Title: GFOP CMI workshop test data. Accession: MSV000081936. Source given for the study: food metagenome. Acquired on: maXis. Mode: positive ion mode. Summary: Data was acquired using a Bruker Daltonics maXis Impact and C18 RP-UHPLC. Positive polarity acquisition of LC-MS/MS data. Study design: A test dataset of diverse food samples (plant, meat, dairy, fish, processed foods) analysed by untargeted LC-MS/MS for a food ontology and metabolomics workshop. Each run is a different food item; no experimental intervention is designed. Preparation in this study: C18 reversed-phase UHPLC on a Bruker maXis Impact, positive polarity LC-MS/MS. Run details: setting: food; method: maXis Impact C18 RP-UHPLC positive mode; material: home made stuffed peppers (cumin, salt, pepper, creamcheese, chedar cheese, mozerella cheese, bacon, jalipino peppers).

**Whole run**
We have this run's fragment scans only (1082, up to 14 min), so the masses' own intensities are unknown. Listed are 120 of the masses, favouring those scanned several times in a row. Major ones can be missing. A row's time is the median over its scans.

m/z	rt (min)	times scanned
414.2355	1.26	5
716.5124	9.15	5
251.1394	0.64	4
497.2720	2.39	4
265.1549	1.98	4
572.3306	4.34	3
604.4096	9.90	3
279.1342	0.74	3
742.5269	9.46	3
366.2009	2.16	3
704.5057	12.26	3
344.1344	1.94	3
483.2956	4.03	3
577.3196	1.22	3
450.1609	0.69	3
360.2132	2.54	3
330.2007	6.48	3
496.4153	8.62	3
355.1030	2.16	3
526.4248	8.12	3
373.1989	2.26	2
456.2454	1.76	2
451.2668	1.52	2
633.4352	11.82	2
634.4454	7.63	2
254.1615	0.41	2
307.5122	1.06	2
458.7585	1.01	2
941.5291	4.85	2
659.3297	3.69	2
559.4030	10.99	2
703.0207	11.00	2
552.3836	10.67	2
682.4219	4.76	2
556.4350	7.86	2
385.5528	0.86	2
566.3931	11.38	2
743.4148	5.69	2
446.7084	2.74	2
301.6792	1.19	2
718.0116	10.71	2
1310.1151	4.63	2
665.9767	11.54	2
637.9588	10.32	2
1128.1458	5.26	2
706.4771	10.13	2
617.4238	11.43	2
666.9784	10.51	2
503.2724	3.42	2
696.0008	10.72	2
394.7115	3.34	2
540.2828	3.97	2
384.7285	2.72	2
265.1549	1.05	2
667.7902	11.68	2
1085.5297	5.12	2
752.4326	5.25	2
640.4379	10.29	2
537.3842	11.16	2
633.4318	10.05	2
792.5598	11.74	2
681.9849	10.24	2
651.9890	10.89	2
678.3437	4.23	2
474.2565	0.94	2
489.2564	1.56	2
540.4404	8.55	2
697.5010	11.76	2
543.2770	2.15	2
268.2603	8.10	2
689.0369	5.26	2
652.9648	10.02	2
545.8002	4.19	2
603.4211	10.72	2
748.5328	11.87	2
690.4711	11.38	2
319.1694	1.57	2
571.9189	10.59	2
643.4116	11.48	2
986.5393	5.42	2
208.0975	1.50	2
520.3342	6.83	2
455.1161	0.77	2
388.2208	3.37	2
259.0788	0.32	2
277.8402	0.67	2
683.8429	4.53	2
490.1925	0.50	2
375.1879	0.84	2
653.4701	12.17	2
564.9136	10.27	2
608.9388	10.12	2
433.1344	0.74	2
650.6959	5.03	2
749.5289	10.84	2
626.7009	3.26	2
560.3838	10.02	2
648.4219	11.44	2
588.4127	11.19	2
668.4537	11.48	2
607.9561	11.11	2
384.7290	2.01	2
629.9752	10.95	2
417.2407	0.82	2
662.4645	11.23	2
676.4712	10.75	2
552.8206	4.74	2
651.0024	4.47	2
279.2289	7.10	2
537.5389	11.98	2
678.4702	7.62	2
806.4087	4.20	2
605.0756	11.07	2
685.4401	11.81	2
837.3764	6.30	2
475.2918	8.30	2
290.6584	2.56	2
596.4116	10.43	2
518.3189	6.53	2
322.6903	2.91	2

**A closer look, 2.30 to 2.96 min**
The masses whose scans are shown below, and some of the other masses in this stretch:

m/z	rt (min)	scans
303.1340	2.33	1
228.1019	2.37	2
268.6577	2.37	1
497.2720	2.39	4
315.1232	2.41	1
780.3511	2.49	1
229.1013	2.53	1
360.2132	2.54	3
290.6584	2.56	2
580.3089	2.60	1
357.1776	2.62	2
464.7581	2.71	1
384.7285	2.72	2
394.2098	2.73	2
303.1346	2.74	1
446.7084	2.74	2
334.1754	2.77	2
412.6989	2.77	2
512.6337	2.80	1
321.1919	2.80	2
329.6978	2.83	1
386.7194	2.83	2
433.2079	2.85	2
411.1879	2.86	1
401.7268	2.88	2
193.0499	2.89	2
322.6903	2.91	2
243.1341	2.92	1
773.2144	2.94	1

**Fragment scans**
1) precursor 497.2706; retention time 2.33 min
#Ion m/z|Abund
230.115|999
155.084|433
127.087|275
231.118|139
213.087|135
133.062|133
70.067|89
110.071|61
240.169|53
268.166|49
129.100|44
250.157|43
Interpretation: [M+H]+ of C22H36N6O7; a weak lead is CCC(C)C(NC(=O)C1CCCN1C(=O)CN)C(=O)N1CCCC1C(=O)NC(CC(N)=O)C(=O)O or something close to it. Estimated probability 0.52. Class: Polypeptides.
Fragment ions:
  m/z 110.071 C5H8N3+
  m/z 127.087 C6H11N2O+
  m/z 133.062 C4H9N2O3+
  m/z 230.115 C9H16N3O4+
  m/z 268.166 C13H22N3O3+

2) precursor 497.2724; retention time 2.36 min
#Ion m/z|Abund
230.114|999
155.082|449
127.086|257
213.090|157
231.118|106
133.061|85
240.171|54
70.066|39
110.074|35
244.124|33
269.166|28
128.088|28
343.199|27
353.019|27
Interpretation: [M+H]+ of C22H36N6O7; a weak lead is CCC(C)C(NC(=O)C1CCCN1C(=O)CN)C(=O)N1CCCC1C(=O)NC(CC(N)=O)C(=O)O or something close to it. Estimated probability 0.52. Class: Polypeptides.
Fragment ions:
  m/z 127.086 C6H11N2O+
  m/z 133.061 C4H9N2O3+
  m/z 155.082 C7H11N2O2+
  m/z 230.114 C9H16N3O4+
  m/z 240.171 C12H22N3O2+

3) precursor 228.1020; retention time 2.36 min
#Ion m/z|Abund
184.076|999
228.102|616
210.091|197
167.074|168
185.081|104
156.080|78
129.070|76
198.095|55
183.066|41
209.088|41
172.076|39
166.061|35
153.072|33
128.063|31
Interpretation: The ion is best explained as C14H14NO2+.
Fragment ions:
  m/z 129.070 C10H9+ loss of C4H5NO2
  m/z 156.080 C11H10N+ loss of C3H4O2
  m/z 184.076 C12H10NO+ loss of C2H4O
  m/z 210.091 C14H12NO+ loss of H2O
  m/z 228.102 precursor

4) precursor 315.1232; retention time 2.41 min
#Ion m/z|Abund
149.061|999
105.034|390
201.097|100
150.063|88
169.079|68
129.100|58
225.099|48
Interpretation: [M+H]+ of C18H18O5; probably Diethylene glycol dibenzoate, O=C(OCCOCCOC(=O)c1ccccc1)c1ccccc1 or a near isomer. Estimated probability 0.88.
Fragment ions:
  m/z 105.034 C7H5O+
  m/z 149.061 C9H9O2+ loss of C9H10O3
Chance of each structure for C18H18O5 [M+H]+:
  Diethylene glycol dibenzoate, O=C(OCCOCCOC(=O)c1ccccc1)c1ccccc1: 0.42
  other: 0.58

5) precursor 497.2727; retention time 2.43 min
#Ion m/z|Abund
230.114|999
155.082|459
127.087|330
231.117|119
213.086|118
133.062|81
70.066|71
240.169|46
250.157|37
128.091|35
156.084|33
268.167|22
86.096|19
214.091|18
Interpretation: [M+H]+ of C22H36N6O7; a weak lead is CCC(C)C(NC(=O)C1CCCN1C(=O)CN)C(=O)N1CCCC1C(=O)NC(CC(N)=O)C(=O)O or something close to it. Estimated probability 0.52. Class: Polypeptides.
Fragment ions:
  m/z 70.066 C4H8N+
  m/z 127.087 C6H11N2O+
  m/z 133.062 C4H9N2O3+
  m/z 155.082 C7H11N2O2+
  m/z 230.114 C9H16N3O4+

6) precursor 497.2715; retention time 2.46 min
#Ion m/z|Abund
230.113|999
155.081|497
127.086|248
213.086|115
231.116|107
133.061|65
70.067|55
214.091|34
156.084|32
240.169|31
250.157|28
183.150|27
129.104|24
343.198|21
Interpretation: [M+H]+ of C22H36N6O7; a weak lead is CCC(C)C(NC(=O)C1CCCN1C(=O)CN)C(=O)N1CCCC1C(=O)NC(CC(N)=O)C(=O)O or something close to it. Estimated probability 0.52. Class: Polypeptides.
Fragment ions:
  m/z 127.086 C6H11N2O+
  m/z 133.061 C4H9N2O3+
  m/z 155.081 C7H11N2O2+
  m/z 213.086 C9H13N2O4+
  m/z 230.113 C9H16N3O4+

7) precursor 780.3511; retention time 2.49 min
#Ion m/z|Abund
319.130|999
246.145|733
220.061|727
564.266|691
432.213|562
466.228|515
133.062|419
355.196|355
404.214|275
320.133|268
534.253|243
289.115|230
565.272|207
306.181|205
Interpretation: Formula: undetermined. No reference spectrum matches.

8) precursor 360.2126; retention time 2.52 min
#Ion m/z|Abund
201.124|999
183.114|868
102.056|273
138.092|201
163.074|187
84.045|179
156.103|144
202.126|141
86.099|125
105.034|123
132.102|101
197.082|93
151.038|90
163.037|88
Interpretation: [M+H]+ of C16H29N3O6; a weak lead is Glu-Val-Leu, CC(C)CC(NC(=O)C(NC(=O)C(N)CCC(=O)O)C(C)C)C(=O)O or something close to it. Estimated probability 0.51.
Fragment ions:
  m/z 84.045 C4H6NO+
  m/z 102.056 C4H8NO2+
  m/z 105.034 C7H5O+
  m/z 132.102 C6H14NO2+
  m/z 138.092 C8H12NO+
  m/z 151.038 C8H7O3+
  m/z 156.103 C8H14NO2+
  m/z 183.114 C9H15N2O2+ loss of C7H15NO4
  m/z 197.082 C10H13O4+ loss of C6H17N3O2
  m/z 201.124 C9H17N2O3+ loss of C7H13NO3
Chance of each structure for C16H29N3O6 [M+H]+:
  Glu-Val-Leu, CC(C)CC(NC(=O)C(NC(=O)C(N)CCC(=O)O)C(C)C)C(=O)O: 0.32
  Glu-Val-Ile, CCC(C)C(NC(=O)C(NC(=O)C(N)CCC(=O)O)C(C)C)C(=O)O: 0.11
  other: 0.57

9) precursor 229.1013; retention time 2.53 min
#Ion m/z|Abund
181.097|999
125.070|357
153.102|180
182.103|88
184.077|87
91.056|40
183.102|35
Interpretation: [M+H]+ of C10H16N2O2S; a weak lead is cyclo(methionylpropyl), CSCCC1NC(=O)C2CCCN2C1=O or something close to it. Estimated probability 0.59.
Fragment ions:
  m/z 125.070 C6H9N2O+ loss of C4H8OS
  m/z 153.102 C8H13N2O+ loss of C2H4OS
  m/z 181.097 C9H13N2O2+ loss of CH4S

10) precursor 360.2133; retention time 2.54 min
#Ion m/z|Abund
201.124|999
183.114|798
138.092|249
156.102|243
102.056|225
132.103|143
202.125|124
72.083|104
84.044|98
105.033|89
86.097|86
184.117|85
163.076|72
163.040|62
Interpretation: [M+H]+ of C16H29N3O6; a weak lead is Glu-Val-Leu, CC(C)CC(NC(=O)C(NC(=O)C(N)CCC(=O)O)C(C)C)C(=O)O or something close to it. Estimated probability 0.52.
Fragment ions:
  m/z 84.044 C4H6NO+
  m/z 86.097 C5H12N+
  m/z 102.056 C4H8NO2+
  m/z 105.033 C7H5O+
  m/z 132.103 C6H14NO2+
  m/z 138.092 C8H12NO+
  m/z 156.102 C8H14NO2+
  m/z 163.040 C9H7O3+
  m/z 163.076 C10H11O2+
  m/z 183.114 C9H15N2O2+ loss of C7H15NO4
  m/z 201.124 C9H17N2O3+ loss of C7H13NO3
Chance of each structure for C16H29N3O6 [M+H]+:
  Glu-Val-Leu, CC(C)CC(NC(=O)C(NC(=O)C(N)CCC(=O)O)C(C)C)C(=O)O: 0.32
  Glu-Val-Ile, CCC(C)C(NC(=O)C(NC(=O)C(N)CCC(=O)O)C(C)C)C(=O)O: 0.11
  other: 0.57

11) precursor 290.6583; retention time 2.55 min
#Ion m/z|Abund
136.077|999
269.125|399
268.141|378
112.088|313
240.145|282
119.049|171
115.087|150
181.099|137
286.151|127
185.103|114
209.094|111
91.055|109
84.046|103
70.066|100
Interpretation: Small ions: 84.046 C4H6NO+, 70.066 C4H8N+. Formula: undetermined. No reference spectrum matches.

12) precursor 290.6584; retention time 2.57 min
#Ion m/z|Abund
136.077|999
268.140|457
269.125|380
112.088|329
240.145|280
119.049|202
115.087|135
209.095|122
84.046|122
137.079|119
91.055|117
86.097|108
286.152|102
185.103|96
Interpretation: Small ions: 86.097 C5H12N+, 84.046 C4H6NO+. Formula: undetermined. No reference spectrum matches.

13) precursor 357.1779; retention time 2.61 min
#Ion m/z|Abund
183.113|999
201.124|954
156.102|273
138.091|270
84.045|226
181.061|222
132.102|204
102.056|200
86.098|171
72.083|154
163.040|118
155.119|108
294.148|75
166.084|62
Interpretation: Composition C15H25N4O6+; not identified further. Estimated probability 0.92.
Fragment ions:
  m/z 84.045 C4H6NO+
  m/z 86.098 C5H12N+
  m/z 102.056 C4H8NO2+
  m/z 132.102 C6H14NO2+
  m/z 138.091 C8H12NO+
  m/z 155.119 C8H15N2O+
  m/z 156.102 C8H14NO2+
  m/z 163.040 C9H7O3+ loss of C6H18N4O3
  m/z 181.061 C8H9N2O3+ loss of C7H16N2O3
  m/z 183.113 C9H15N2O2+ loss of C6H10N2O4
  m/z 201.124 C9H17N2O3+ loss of C6H8N2O3
  m/z 294.148 C14H20N3O4+ loss of CH5NO2

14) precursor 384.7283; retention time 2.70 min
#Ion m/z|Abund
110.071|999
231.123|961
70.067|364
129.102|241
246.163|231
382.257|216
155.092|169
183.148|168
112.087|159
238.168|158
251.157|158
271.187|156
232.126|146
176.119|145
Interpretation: Formula: undetermined. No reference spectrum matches.

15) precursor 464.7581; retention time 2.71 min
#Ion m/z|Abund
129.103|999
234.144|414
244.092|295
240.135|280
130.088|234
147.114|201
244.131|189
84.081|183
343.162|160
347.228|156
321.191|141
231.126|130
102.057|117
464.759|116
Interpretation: Small ions: 130.088 C6H12NO2+, 84.081 C5H10N+. Often a marker: 84.081 (lysine or pipecolate immonium); isomers are possible. Formula: undetermined. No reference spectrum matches.

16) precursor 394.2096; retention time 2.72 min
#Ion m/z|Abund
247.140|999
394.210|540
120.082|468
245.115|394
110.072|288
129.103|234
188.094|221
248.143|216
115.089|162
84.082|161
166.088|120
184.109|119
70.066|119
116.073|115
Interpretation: Ion C18H28N5O5+, likely [M+H]+ of C18H27N5O5; structure open. Estimated probability 0.97. Class: Polypeptides.
Fragment ions:
  m/z 70.066 C4H8N+
  m/z 84.082 C5H10N+
  m/z 110.072 C5H8N3+
  m/z 120.082 C8H10N+
  m/z 129.103 C6H13N2O+
  m/z 166.088 C9H12NO2+
  m/z 184.109 C8H14N3O2+
  m/z 188.094 C9H10N5+
  m/z 245.115 C10H17N2O5+ loss of C8H11N3
  m/z 247.140 C9H19N4O4+ loss of C9H9NO
  m/z 394.210 precursor
Chance of each structure for C18H27N5O5 [M+H]+:
  CC(O)C(=O)NC(CCCNC(=N)N)C(=O)NC(Cc1ccccc1)C(=O)O (in silico): 0.12
  other: 0.88

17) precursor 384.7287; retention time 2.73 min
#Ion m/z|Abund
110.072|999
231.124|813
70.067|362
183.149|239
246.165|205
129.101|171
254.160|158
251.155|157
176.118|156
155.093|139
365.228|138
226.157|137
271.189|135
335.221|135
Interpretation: Small ions: 70.067 C4H8N+. Often a marker: 70.067 (proline immonium); isomers are possible. Formula: undetermined. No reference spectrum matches.

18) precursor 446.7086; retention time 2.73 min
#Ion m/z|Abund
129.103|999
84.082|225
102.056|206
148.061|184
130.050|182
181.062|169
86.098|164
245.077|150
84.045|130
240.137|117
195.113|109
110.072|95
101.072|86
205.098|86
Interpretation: Small ions: 102.056 C4H8NO2+, 101.072 C4H9N2O+, 86.098 C5H12N+, 84.082 C5H10N+, 84.045 C4H6NO+. Often a marker: 86.098 (leucine or isoleucine immonium), 84.082 (lysine or pipecolate immonium); isomers are possible. Formula: undetermined. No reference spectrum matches.

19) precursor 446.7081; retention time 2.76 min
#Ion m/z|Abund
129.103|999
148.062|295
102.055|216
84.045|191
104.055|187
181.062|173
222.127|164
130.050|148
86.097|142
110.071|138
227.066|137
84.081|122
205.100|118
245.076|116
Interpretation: Small ions: 130.050 C5H8NO3+, 102.055 C4H8NO2+, 86.097 C5H12N+, 84.081 C5H10N+, 84.045 C4H6NO+. Often a marker: 84.045 (glutamate or glutamine fragment); isomers are possible. Formula: undetermined. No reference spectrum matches.

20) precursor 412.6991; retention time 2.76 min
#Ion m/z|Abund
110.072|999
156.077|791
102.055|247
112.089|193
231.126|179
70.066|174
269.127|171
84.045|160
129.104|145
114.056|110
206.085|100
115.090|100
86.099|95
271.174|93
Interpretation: Small ions: 129.104 C6H13N2O+, 114.056 C5H8NO2+, 102.055 C4H8NO2+, 84.045 C4H6NO+, 70.066 C4H8N+. Often a marker: 84.045 (glutamate or glutamine fragment), 70.066 (proline immonium); isomers are possible. Formula: undetermined. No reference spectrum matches.

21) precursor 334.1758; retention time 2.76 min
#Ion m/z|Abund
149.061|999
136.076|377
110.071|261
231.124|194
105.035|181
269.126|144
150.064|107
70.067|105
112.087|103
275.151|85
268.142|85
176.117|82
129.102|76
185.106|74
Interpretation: Formula candidates: C17H24N3O4+ 0.40. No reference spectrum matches.

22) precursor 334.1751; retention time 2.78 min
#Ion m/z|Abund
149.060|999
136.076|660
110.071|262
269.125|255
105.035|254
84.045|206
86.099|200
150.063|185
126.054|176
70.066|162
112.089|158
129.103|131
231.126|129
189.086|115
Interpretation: Small ions: 84.045 C4H6NO+, 70.066 C4H8N+. Often a marker: 84.045 (glutamate or glutamine fragment), 70.066 (proline immonium); isomers are possible. Formula candidates: C17H24N3O4+ 0.14. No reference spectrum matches.

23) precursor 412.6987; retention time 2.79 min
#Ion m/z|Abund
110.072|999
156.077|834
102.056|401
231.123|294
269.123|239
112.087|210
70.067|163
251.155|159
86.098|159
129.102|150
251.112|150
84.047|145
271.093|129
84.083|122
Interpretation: Small ions: 102.056 C4H8NO2+, 86.098 C5H12N+. Often a marker: 86.098 (leucine or isoleucine immonium); isomers are possible. Formula: undetermined. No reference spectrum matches.

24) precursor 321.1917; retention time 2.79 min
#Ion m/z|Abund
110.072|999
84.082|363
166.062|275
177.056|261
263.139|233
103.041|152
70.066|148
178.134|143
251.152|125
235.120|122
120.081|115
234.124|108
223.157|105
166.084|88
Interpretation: Small ions: 120.081 C8H10N+, 84.082 C5H10N+, 70.066 C4H8N+. Often a marker: 84.082 (lysine or pipecolate immonium); isomers are possible. Formula candidates: C16H25N4O3+ 0.20. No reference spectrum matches.

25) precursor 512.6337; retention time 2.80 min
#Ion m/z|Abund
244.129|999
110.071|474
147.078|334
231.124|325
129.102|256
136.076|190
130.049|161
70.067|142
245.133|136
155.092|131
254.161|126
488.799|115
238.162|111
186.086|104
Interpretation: Small ions: 70.067 C4H8N+. Formula: undetermined. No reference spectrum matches.

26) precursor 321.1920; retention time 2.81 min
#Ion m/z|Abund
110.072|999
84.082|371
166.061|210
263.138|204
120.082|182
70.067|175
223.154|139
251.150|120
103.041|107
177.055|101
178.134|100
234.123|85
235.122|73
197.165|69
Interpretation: Small ions: 120.082 C8H10N+, 84.082 C5H10N+. Often a marker: 120.082 (phenylalanine immonium), 84.082 (lysine or pipecolate immonium); isomers are possible. Formula candidates: C16H25N4O3+ 0.19. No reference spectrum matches.

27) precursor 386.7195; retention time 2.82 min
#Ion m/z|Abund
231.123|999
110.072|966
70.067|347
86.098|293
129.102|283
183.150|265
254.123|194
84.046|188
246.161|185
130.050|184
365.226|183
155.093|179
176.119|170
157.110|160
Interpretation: Small ions: 130.050 C5H8NO3+, 86.098 C5H12N+. Often a marker: 86.098 (leucine or isoleucine immonium); isomers are possible. Formula: undetermined. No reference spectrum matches.

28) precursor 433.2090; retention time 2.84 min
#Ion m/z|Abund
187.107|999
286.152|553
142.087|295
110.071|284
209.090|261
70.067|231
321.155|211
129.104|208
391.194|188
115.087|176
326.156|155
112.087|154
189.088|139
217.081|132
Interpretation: Small ions: 129.104 C6H13N2O+, 115.087 C5H11N2O+, 70.067 C4H8N+. Often a marker: 70.067 (proline immonium); isomers are possible. Formula: undetermined. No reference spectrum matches.

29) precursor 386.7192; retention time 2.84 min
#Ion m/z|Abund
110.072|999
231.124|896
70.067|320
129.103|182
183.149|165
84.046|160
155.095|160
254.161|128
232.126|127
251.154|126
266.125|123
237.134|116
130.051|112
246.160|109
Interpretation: Small ions: 70.067 C4H8N+. Often a marker: 70.067 (proline immonium); isomers are possible. Formula: undetermined. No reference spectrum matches.

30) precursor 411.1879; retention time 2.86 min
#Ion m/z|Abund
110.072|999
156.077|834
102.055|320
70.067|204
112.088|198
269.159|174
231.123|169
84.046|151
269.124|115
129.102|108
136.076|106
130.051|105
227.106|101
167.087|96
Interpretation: Losses from the precursor: C6H12O6 to 231.123. Small ions: 102.055 C4H8NO2+. Formula: undetermined. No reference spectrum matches.

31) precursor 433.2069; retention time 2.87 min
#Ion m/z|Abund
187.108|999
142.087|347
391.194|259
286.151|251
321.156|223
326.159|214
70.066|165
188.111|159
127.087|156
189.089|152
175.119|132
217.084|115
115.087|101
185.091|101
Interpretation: Losses from the precursor: C2H2O to 391.194. Small ions: 115.087 C5H11N2O+, 70.066 C4H8N+. Often a marker: 70.066 (proline immonium); isomers are possible. Formula: undetermined. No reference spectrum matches.

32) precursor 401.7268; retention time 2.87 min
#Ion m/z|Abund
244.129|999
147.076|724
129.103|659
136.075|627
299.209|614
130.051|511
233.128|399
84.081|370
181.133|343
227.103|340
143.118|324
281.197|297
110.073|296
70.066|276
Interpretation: Small ions: 84.081 C5H10N+, 70.066 C4H8N+. Often a marker: 84.081 (lysine or pipecolate immonium), 70.066 (proline immonium); isomers are possible. Formula: undetermined. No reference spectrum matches.

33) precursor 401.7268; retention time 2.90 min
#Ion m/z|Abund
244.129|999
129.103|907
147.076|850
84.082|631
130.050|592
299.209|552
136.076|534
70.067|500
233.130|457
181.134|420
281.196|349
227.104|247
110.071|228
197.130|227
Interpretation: Small ions: 130.050 C5H8NO3+, 84.082 C5H10N+, 70.067 C4H8N+. Often a marker: 84.082 (lysine or pipecolate immonium), 70.067 (proline immonium); isomers are possible. Formula: undetermined. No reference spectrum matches.

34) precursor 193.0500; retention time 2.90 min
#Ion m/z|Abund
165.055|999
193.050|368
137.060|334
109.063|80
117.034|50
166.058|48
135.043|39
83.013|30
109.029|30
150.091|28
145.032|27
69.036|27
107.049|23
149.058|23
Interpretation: Composition C10H9O4+; not identified further. Estimated probability 1.00.
Fragment ions:
  m/z 109.063 C7H9O+ loss of C3O3
  m/z 117.034 C8H5O+ loss of C2H4O3
  m/z 137.060 C8H9O2+ loss of C2O2
  m/z 165.055 C9H9O3+ loss of CO
  m/z 193.050 precursor
Chance of each structure for C10H8O4 [M+H]+:
  CC1=C(O)c2occ(C)c2C(=O)C1=O (in silico): 0.10
  other: 0.90

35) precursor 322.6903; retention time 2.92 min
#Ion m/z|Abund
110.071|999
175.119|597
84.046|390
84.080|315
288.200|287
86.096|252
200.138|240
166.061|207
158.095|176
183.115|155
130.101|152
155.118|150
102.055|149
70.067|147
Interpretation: Small ions: 102.055 C4H8NO2+, 86.096 C5H12N+, 84.080 C5H10N+, 84.046 C4H6NO+. Often a marker: 86.096 (leucine or isoleucine immonium), 84.080 (lysine or pipecolate immonium), 84.046 (glutamate or glutamine fragment); isomers are possible. Formula: undetermined. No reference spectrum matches.

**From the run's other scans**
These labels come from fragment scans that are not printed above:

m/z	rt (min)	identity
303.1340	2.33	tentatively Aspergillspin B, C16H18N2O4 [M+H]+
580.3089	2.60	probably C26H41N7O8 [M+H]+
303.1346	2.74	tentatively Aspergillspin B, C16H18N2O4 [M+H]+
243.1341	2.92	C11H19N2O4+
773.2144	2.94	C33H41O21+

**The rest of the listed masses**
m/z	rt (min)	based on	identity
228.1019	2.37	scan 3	C14H14NO2+
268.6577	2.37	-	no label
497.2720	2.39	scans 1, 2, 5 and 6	tentatively CCC(C)C(NC(=O)C1CCCN1C(=O)CN)C(=O)N1CCCC1C(=O)NC(CC(N)=O)C(=O)O or an isomer, C22H36N6O7 [M+H]+
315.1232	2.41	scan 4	likely Diethylene glycol dibenzoate or an isomer, C18H18O5 [M+H]+, usually a lab contaminant
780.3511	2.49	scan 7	no label
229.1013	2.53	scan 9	tentatively cyclo(methionylpropyl) or an isomer, C10H16N2O2S [M+H]+
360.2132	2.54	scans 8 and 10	tentatively Glu-Val-Leu or an isomer, C16H29N3O6 [M+H]+
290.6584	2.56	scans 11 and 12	no label
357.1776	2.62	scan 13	C15H25N4O6+
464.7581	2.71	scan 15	no label
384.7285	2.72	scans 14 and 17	no label
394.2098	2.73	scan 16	probably C18H27N5O5 [M+H]+
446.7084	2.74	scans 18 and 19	no label
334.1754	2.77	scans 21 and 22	no label
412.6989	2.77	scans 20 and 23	no label
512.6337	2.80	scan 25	no label
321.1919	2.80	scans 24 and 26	no label
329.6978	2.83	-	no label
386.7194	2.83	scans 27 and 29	no label
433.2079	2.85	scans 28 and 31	no label
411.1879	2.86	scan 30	no label
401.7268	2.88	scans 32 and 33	no label
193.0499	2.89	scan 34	C10H9O4+
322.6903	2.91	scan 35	no label